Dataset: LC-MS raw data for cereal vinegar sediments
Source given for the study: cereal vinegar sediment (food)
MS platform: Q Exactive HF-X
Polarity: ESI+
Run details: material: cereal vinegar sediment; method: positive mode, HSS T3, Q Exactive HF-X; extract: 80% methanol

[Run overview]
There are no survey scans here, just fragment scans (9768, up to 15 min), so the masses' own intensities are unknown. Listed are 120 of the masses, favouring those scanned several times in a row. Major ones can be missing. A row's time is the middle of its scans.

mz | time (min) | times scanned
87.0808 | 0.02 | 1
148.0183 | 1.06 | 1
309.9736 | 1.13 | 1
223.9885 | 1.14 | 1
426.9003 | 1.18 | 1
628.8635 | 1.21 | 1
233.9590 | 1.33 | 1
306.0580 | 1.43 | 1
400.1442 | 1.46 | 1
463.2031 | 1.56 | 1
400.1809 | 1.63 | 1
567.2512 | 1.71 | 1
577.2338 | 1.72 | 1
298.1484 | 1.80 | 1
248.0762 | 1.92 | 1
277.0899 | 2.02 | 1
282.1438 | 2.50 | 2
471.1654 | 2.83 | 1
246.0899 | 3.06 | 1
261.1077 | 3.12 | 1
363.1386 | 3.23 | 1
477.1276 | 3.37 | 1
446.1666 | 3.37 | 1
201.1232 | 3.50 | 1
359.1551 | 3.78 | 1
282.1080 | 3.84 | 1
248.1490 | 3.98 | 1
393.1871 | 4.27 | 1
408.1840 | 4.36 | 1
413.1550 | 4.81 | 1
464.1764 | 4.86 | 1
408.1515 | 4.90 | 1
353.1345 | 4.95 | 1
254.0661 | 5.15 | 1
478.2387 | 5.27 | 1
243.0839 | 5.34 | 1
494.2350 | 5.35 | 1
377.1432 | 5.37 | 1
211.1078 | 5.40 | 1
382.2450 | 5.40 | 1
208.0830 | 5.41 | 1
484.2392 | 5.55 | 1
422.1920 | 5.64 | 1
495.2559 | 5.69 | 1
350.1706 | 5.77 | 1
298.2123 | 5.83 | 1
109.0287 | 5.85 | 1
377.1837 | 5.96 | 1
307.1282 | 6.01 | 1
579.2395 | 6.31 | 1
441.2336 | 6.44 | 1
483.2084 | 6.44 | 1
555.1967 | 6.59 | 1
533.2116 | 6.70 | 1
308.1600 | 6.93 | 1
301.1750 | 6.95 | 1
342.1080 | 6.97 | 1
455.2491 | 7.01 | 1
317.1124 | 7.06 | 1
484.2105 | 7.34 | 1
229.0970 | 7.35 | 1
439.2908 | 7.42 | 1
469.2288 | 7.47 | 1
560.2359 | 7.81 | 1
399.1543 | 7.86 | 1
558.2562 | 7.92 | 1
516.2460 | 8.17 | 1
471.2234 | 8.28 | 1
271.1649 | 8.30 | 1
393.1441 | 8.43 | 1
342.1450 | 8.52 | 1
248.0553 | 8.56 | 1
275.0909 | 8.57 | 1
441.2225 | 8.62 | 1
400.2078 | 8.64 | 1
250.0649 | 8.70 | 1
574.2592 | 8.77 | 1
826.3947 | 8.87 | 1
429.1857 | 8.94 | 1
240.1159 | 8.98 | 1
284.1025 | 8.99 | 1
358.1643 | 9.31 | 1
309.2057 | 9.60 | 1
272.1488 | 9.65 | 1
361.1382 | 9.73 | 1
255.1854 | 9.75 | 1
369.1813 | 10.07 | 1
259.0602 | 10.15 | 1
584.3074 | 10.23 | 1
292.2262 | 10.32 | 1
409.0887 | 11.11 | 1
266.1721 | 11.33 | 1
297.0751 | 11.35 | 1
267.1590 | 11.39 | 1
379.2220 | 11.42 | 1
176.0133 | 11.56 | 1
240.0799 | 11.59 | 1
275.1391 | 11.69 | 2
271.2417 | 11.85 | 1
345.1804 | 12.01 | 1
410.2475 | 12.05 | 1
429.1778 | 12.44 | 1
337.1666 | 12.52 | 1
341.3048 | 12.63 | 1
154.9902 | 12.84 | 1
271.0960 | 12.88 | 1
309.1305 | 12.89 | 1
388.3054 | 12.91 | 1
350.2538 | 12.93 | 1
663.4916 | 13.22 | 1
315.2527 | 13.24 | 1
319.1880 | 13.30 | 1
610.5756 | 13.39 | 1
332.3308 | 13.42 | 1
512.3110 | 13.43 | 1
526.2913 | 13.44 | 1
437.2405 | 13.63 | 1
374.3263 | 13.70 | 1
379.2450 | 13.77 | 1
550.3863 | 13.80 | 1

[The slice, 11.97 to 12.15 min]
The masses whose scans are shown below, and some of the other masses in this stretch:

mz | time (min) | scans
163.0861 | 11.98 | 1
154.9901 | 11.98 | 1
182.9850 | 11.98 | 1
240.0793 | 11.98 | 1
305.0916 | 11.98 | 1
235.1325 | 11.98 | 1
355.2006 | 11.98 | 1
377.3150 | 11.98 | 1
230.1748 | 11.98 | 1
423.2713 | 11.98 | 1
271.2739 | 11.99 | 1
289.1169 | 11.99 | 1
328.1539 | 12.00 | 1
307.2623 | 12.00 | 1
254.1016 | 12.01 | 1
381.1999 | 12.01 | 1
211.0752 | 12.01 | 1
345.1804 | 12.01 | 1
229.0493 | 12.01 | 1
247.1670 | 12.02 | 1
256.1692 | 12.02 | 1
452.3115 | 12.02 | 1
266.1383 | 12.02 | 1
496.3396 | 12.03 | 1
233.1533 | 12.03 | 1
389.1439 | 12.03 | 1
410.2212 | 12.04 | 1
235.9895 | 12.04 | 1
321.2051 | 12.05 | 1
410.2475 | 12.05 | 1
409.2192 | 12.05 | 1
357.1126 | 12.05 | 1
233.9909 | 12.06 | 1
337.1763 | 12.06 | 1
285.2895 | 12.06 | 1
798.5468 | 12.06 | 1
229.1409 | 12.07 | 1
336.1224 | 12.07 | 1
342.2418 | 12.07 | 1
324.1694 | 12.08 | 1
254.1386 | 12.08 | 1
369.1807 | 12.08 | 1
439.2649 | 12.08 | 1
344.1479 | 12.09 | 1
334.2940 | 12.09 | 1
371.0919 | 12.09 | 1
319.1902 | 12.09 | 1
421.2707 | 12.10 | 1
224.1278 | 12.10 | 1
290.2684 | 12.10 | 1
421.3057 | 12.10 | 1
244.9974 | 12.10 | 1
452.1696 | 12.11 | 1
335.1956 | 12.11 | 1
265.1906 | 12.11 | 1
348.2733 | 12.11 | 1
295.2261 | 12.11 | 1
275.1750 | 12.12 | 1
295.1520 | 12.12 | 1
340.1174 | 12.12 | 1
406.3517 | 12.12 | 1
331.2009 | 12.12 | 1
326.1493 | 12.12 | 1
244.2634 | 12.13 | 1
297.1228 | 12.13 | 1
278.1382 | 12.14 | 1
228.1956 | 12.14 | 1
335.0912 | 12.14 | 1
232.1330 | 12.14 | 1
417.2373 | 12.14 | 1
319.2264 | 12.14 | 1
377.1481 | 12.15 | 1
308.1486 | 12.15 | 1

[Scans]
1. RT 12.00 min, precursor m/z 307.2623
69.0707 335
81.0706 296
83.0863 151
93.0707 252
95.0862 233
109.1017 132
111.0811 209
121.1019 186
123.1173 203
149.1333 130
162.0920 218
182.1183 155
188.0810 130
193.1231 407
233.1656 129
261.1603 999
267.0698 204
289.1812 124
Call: Ion C20H35O2+, likely [M+H]+ of C20H34O2; structure open. Confidence 0.83.
Annotated peaks: 69.0707 C5H9+; 81.0706 C6H9+; 83.0863 C6H11+; 93.0707 C7H9+; 95.0862 C7H11+; 109.1017 C8H13+; 111.0811 C7H11O+; 121.1019 C9H13+; 123.1173 C9H15+; 149.1333 C11H17+; 193.1231 C12H17O2+

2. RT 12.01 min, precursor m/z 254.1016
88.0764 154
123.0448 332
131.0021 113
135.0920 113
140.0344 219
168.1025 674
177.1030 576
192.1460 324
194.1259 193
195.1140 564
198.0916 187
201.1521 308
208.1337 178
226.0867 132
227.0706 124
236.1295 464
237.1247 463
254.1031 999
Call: Best ion formula, uncertain: C12H16NO5+. Another ion of the same compound would help confirm this.

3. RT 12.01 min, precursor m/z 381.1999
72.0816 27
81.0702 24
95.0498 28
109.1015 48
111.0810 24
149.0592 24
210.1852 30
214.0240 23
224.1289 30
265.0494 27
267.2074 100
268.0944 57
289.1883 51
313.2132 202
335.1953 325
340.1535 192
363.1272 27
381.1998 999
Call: Ion C17H30N2NaO6+, likely [M+Na]+ of C17H30N2O6; structure open. Another ion of the same compound would help confirm this. Confidence 0.78.
Annotated peaks: 72.0816 C4H10N+; 81.0702 C6H9+; 95.0498 C6H7O+; 109.1015 C8H13+; 111.0810 C7H11O+; 210.1852 C13H24NO+; 224.1289 C12H18NO3+; 267.2074 C15H27N2O2+; 313.2132 C16H29N2O4+ (loss of CHNaO2); 335.1953 C16H28N2NaO4+ (loss of CH2O2); 381.1998 C17H30N2NaO6+ (precursor)

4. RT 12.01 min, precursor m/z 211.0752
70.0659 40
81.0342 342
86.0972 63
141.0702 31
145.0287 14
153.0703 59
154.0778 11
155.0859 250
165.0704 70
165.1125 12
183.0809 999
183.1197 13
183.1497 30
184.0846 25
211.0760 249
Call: Composition C14H11O2+; not identified further. Confidence 1.00.
Annotated peaks: 81.0342 C5H5O+; 153.0703 C12H9+ (loss of C2H2O2); 155.0859 C12H11+ (loss of C2O2); 165.0704 C13H9+ (loss of CH2O2); 183.0809 C13H11O+ (loss of CO); 211.0760 C14H11O2+ (precursor)

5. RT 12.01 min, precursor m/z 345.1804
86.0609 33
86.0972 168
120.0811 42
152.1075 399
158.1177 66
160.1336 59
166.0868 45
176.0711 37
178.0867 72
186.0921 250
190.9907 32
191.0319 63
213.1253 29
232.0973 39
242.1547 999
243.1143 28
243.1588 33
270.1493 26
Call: Ion C19H25N2O4+, likely [M+H]+ of C19H24N2O4; structure open. Confidence 0.79.
Annotated peaks: 86.0972 C5H12N+; 120.0811 C8H10N+; 152.1075 C9H14NO+; 158.1177 C8H16NO2+; 160.1336 C8H18NO2+; 166.0868 C9H12NO2+; 178.0867 C10H12NO2+; 186.0921 C12H12NO+; 242.1547 C16H20NO+

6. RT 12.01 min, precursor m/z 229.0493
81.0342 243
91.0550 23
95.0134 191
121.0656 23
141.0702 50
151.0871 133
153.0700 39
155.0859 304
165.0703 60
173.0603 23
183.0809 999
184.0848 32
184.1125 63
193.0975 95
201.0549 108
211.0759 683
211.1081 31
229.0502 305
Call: Losses from the precursor: CO to 201.0549. Fragments with one fitting formula: 95.0134 C5H3O2+, 81.0342 C5H5O+.

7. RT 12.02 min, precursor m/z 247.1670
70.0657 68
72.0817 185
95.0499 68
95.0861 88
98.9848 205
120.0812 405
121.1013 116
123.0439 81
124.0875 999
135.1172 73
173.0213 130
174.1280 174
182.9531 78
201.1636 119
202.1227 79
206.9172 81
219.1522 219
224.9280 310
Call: The ion at 124.0875 would be the monomer if this is a proton-bound dimer. Losses from the precursor: CH2O2 to 201.1636. Fragments with one fitting formula: 174.1280 C12H16N+, 135.1172 C10H15+, 124.0875 C6H10N3+, 121.1013 C9H13+, 95.0861 C7H11+, 95.0499 C6H7O+, 70.0657 C4H8N+.

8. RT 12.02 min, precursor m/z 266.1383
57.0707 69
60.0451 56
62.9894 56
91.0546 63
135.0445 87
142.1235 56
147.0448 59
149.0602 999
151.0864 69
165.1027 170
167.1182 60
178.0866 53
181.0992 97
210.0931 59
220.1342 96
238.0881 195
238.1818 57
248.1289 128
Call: Composition C14H20NO4+; not identified further. Confidence 0.94.
Annotated peaks: 57.0707 C4H9+; 60.0451 C2H6NO+; 91.0546 C7H7+; 135.0445 C8H7O2+; 142.1235 C8H16NO+; 147.0448 C9H7O2+; 149.0602 C9H9O2+; 178.0866 C10H12NO2+ (loss of C4H8O2); 220.1342 C13H18NO2+ (loss of CH2O2); 248.1289 C14H18NO3+ (loss of H2O)

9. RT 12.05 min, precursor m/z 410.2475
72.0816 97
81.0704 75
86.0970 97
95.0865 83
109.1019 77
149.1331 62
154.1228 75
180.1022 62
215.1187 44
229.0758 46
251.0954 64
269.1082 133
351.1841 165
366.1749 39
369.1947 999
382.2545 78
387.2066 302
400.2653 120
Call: Fragments with one fitting formula: 154.1228 C9H16NO+, 149.1331 C11H17+, 109.1019 C8H13+, 86.0970 C5H12N+, 81.0704 C6H9+, 72.0816 C4H10N+.

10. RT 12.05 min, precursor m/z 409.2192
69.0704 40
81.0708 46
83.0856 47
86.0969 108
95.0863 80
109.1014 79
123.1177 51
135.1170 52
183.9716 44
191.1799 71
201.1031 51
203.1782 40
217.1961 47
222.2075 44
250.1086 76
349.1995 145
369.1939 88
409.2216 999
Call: Losses from the precursor: C2H4O2 to 349.1995. Fragments with one fitting formula: 135.1170 C10H15+, 123.1177 C9H15+, 109.1014 C8H13+, 95.0863 C7H11+, 86.0969 C5H12N+, 83.0856 C6H11+, 69.0704 C5H9+. Commonly read as 86.0969 (leucine or isoleucine immonium), though other structures fit.

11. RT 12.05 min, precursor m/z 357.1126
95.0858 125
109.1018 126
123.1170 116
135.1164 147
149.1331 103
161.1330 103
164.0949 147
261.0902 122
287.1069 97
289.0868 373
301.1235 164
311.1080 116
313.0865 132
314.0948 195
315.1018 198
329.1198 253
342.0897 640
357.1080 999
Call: Losses from the precursor: CO to 329.1198, CH2O2 to 311.1080. Fragments with one fitting formula: 161.1330 C12H17+, 149.1331 C11H17+, 123.1170 C9H15+, 109.1018 C8H13+, 95.0858 C7H11+.

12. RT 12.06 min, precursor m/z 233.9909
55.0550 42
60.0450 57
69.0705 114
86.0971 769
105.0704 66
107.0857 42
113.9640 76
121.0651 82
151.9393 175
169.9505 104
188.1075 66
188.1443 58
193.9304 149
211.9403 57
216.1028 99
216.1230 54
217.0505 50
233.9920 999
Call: No annotation.

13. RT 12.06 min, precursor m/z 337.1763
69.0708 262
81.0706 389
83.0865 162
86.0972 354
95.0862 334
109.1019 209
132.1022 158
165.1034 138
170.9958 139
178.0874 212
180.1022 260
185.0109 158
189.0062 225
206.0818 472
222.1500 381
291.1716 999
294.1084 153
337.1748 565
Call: Losses from the precursor: CH2O2 to 291.1716. Tentative formulas, best first: C17H25N2O5+, score 0.51. Top candidate: [M+H]+ of C17H24N2O5. Under C17H25N2O5+: fragments: 291.1716 C16H23N2O3+, 222.1500 C13H20NO2+, 206.0818 C11H12NO3+, 180.1022 C10H14NO2+, 178.0874 C10H12NO2+, 165.1034 C9H13N2O+, 132.1022 C6H14NO2+, 109.1019 C8H13+, 95.0862 C7H11+, 86.0972 C5H12N+, 83.0865 C6H11+, 81.0706 C6H9+, 69.0708 C5H9+.

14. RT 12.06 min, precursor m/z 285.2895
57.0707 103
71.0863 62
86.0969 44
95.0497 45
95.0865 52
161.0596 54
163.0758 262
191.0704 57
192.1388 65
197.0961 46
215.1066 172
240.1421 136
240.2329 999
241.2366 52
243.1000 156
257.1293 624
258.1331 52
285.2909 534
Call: Ion C17H37N2O+, likely [M+H]+ of C17H36N2O; structure open.

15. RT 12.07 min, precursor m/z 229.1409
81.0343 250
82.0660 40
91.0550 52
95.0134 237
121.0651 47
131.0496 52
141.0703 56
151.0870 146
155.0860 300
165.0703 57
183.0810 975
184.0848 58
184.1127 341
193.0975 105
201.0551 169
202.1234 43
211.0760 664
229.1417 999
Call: Not annotated.

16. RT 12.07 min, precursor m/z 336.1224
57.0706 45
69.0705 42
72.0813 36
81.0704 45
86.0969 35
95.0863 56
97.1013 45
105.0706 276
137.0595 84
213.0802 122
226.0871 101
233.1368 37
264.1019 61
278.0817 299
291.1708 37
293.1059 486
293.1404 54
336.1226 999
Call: Best ion formula, uncertain: C20H18NO4+. Confidence 0.65.
Annotated peaks: 57.0706 C4H9+; 69.0705 C5H9+; 72.0813 C4H10N+; 81.0704 C6H9+; 95.0863 C7H11+; 105.0706 C8H9+; 137.0595 C8H9O2+; 213.0802 C13H11NO2+•; 226.0871 C14H12NO2+; 278.0817 C17H12NO3+ (loss of C3H6O); 293.1059 C18H15NO3+•; 336.1226 C20H18NO4+ (precursor)

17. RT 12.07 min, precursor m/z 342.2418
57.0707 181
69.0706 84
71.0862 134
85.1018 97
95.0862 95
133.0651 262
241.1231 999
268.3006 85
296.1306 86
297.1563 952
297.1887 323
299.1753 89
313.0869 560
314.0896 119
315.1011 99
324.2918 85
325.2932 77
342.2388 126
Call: Fragments with one fitting formula: 95.0862 C7H11+, 85.1018 C6H13+, 71.0862 C5H11+, 69.0706 C5H9+.

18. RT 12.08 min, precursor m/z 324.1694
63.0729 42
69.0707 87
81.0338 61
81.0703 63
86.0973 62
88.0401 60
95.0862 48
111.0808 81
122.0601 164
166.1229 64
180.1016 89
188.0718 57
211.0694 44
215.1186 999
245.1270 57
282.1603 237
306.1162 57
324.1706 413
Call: Losses from the precursor: C2H2O to 282.1603. Fragments with one fitting formula: 166.1229 C10H16NO+, 122.0601 C7H8NO+, 111.0808 C7H11O+, 88.0401 C3H6NO2+, 86.0973 C5H12N+, 81.0703 C6H9+, 81.0338 C5H5O+, 69.0707 C5H9+.

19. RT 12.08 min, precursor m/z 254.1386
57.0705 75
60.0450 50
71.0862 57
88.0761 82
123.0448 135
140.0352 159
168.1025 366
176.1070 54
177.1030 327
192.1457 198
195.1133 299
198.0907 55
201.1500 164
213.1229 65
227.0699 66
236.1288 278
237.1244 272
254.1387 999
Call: Composition C13H20NO4+; not identified further.

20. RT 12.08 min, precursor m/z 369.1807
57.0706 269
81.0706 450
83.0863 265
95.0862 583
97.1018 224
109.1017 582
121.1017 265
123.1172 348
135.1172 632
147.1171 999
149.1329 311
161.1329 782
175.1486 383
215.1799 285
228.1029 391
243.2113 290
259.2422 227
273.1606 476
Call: Tentative formulas, best first: C21H25N2O4+, score 0.82. Top candidate: [M+H]+ of C21H24N2O4. Under C21H25N2O4+: assigned product ions: 273.1606 C16H21N2O2+, 228.1029 C14H14NO2+, 175.1486 C13H19+, 161.1329 C12H17+, 149.1329 C11H17+, 147.1171 C11H15+, 135.1172 C10H15+, 123.1172 C9H15+, 121.1017 C9H13+, 109.1017 C8H13+, 97.1018 C7H13+, 95.0862 C7H11+, 83.0863 C6H11+, 81.0706 C6H9+, 57.0706 C4H9+.

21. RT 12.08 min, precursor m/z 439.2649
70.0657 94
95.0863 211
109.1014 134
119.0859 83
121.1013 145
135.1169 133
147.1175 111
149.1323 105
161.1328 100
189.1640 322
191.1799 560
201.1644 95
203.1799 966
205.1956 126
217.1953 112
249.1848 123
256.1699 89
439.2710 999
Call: Fragments with one fitting formula: 161.1328 C12H17+, 147.1175 C11H15+, 135.1169 C10H15+, 121.1013 C9H13+, 119.0859 C9H11+, 109.1014 C8H13+, 95.0863 C7H11+, 70.0657 C4H8N+.

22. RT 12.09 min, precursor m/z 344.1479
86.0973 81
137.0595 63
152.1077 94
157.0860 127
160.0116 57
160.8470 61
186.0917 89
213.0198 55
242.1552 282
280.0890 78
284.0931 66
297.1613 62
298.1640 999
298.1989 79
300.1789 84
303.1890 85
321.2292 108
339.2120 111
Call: Fragments with one fitting formula: 152.1077 C9H14NO+, 86.0973 C5H12N+.

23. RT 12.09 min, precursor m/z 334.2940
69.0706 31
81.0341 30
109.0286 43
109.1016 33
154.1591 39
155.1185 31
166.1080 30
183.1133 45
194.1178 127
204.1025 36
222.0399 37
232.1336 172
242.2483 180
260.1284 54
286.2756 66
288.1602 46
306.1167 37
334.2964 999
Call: Best ion formula, uncertain: C18H40NO4+. This scan alone may not settle the call.

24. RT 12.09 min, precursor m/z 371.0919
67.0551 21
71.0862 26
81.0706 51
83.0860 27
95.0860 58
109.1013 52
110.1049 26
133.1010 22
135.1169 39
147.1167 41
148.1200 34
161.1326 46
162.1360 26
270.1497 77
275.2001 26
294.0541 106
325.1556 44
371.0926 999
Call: Fragments with one fitting formula: 109.1013 C8H13+, 95.0860 C7H11+, 83.0860 C6H11+, 81.0706 C6H9+, 71.0862 C5H11+.

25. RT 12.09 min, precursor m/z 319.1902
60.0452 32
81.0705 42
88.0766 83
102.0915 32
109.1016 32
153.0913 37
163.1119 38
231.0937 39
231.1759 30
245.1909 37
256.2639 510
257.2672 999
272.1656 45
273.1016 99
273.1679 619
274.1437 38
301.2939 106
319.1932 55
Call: Best ion formula, uncertain: C19H27O4+. The call may need more than this one scan.

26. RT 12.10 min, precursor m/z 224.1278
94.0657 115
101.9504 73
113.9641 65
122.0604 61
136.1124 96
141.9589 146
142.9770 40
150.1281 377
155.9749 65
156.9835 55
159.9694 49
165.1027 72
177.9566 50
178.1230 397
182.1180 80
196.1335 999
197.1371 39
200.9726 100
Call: Composition C12H18NO3+; not identified further. Confidence 1.00.
Annotated peaks: 94.0657 C6H8N+; 122.0604 C7H8NO+; 136.1124 C9H14N+ (loss of C3H4O3); 150.1281 C10H16N+ (loss of C2H2O3); 178.1230 C11H16NO+ (loss of CH2O2); 182.1180 C10H16NO2+ (loss of C2H2O); 196.1335 C11H18NO2+ (loss of CO)

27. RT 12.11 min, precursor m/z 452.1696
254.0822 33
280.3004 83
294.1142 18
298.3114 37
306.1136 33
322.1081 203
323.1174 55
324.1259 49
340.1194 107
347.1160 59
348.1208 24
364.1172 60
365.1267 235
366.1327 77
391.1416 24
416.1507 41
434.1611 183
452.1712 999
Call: Composition C25H26NO7+; not identified further. Confidence 0.93.
Annotated peaks: 254.0822 C15H12NO3+; 294.1142 C18H16NO3+; 306.1136 C19H16NO3+; 322.1081 C19H16NO4+; 323.1174 C19H17NO4+•; 340.1194 C19H18NO5+; 347.1160 C21H17NO4+•; 365.1267 C21H19NO5+•; 416.1507 C25H22NO5+ (loss of 2 H2O); 434.1611 C25H24NO6+ (loss of H2O); 452.1712 C25H26NO7+ (precursor)

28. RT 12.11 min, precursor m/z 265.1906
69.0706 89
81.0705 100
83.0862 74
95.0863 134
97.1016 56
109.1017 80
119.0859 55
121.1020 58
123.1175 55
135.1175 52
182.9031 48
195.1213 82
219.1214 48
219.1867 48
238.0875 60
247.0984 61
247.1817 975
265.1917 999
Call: Composition C15H25N2O2+; not identified further. Confidence 0.95.
Annotated peaks: 69.0706 C5H9+; 81.0705 C6H9+; 83.0862 C6H11+; 95.0863 C7H11+; 97.1016 C7H13+; 109.1017 C8H13+; 119.0859 C9H11+; 121.1020 C9H13+; 123.1175 C9H15+; 135.1175 C10H15+; 219.1867 C14H23N2+ (loss of CH2O2); 247.1817 C15H23N2O+ (loss of H2O); 265.1917 C15H25N2O2+ (precursor)

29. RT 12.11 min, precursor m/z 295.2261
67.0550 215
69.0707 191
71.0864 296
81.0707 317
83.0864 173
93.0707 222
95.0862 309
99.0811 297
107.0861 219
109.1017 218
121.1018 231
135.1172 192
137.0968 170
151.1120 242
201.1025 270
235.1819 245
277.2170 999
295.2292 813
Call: Ion C18H31O3+, likely [M+H]+ of C18H30O3; structure open. Confidence 1.00.
Annotated peaks: 67.0550 C5H7+; 69.0707 C5H9+; 71.0864 C5H11+; 81.0707 C6H9+; 83.0864 C6H11+; 93.0707 C7H9+; 95.0862 C7H11+; 99.0811 C6H11O+; 107.0861 C8H11+; 109.1017 C8H13+; 121.1018 C9H13+; 135.1172 C10H15+; 137.0968 C9H13O+; 151.1120 C10H15O+; 277.2170 C18H29O2+ (loss of H2O); 295.2292 C18H31O3+ (precursor)

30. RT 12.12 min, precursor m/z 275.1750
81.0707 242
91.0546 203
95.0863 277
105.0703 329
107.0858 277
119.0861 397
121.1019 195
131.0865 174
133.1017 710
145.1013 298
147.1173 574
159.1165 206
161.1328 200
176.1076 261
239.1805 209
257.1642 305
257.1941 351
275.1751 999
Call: Best ion formula, uncertain: C16H23N2O2+. Confidence 0.56.
Annotated peaks: 81.0707 C6H9+; 91.0546 C7H7+; 95.0863 C7H11+; 105.0703 C8H9+; 107.0858 C8H11+; 119.0861 C9H11+; 121.1019 C9H13+; 131.0865 C10H11+; 133.1017 C10H13+; 145.1013 C11H13+; 147.1173 C11H15+; 159.1165 C12H15+; 161.1328 C12H17+; 176.1076 C11H14NO+ (loss of C5H9NO); 275.1751 C16H23N2O2+ (precursor)

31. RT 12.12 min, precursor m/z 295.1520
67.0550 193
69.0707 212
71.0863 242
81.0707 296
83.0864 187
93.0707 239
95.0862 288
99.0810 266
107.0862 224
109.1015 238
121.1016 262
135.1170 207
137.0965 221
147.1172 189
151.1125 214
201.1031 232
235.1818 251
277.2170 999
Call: Best ion formula, uncertain: C14H24NaO5+. Confidence 0.52.
Annotated peaks: 67.0550 C5H7+; 69.0707 C5H9+; 71.0863 C5H11+; 81.0707 C6H9+; 83.0864 C6H11+; 93.0707 C7H9+; 95.0862 C7H11+; 99.0810 C6H11O+; 107.0862 C8H11+; 109.1015 C8H13+; 121.1016 C9H13+; 135.1170 C10H15+; 137.0965 C9H13O+; 147.1172 C11H15+; 151.1125 C10H15O+

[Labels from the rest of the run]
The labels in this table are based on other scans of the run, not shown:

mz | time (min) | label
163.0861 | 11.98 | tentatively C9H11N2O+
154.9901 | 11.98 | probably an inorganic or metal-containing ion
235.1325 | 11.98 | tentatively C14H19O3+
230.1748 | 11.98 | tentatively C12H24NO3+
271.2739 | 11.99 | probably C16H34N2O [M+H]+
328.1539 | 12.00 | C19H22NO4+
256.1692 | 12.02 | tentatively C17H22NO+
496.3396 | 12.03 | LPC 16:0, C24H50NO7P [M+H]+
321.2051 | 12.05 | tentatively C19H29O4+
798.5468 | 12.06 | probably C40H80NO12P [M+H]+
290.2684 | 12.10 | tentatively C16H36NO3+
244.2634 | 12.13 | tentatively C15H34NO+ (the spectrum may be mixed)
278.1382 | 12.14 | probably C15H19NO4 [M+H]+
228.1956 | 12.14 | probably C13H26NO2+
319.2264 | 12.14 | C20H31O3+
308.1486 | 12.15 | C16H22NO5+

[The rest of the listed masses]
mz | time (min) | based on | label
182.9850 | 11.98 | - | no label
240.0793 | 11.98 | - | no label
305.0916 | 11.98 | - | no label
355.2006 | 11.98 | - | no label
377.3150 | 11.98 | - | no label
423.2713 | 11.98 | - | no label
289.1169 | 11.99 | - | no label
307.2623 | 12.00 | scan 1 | probably C20H34O2 [M+H]+
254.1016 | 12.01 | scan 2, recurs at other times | tentatively C12H16NO5+ (perhaps background, or a peak's tail)
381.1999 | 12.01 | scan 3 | probably C17H30N2O6 [M+Na]+
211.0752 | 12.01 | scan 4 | C14H11O2+
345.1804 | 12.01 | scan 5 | probably C19H24N2O4 [M+H]+
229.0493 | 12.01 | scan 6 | no label
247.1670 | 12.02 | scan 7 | no label
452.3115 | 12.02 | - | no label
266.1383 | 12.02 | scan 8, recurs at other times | C14H20NO4+ (perhaps background, or a peak's tail)
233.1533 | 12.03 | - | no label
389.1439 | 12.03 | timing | probably [M+2Na-H]+ of the molecule that gives 345.1804 (C19H24N2O4)
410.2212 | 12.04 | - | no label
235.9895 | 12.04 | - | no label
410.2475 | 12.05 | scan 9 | no label
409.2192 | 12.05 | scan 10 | no label
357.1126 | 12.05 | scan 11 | no label
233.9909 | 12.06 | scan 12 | no label
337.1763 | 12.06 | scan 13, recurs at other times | no label (perhaps background, or a peak's tail)
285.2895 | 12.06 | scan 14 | probably C17H36N2O [M+H]+
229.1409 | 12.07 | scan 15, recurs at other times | no label (perhaps background, or a peak's tail)
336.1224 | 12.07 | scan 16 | tentatively C20H18NO4+
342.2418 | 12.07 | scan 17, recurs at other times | no label (perhaps background, or a peak's tail)
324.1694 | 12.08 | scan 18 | no label
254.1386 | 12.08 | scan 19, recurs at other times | probably C13H20NO4+ (perhaps background, or a peak's tail)
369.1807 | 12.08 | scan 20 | no label
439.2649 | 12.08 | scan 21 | no label
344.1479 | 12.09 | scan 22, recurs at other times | no label (perhaps background, or a peak's tail)
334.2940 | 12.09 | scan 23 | tentatively C18H40NO4+
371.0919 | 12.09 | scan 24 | no label
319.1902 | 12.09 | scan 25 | tentatively C19H27O4+
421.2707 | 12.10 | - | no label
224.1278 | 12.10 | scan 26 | C12H18NO3+
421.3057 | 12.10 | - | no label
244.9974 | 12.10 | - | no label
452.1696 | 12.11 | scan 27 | C25H26NO7+
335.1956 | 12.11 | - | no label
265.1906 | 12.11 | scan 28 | C15H25N2O2+
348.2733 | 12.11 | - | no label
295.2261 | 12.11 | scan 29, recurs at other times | probably C18H30O3 [M+H]+ (perhaps background, or a peak's tail)
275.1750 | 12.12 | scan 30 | tentatively C16H23N2O2+
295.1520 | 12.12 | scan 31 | tentatively C14H24NaO5+
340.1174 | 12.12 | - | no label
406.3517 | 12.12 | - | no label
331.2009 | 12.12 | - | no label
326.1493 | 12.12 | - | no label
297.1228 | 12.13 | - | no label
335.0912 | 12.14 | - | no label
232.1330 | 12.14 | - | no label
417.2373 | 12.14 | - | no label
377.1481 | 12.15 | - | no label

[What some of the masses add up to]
- At 12.01 min, 2 masses probably come from one molecule, C19H24N2O4: 345.1804 [M+H]+ and 389.1439 [M+2Na-H]+.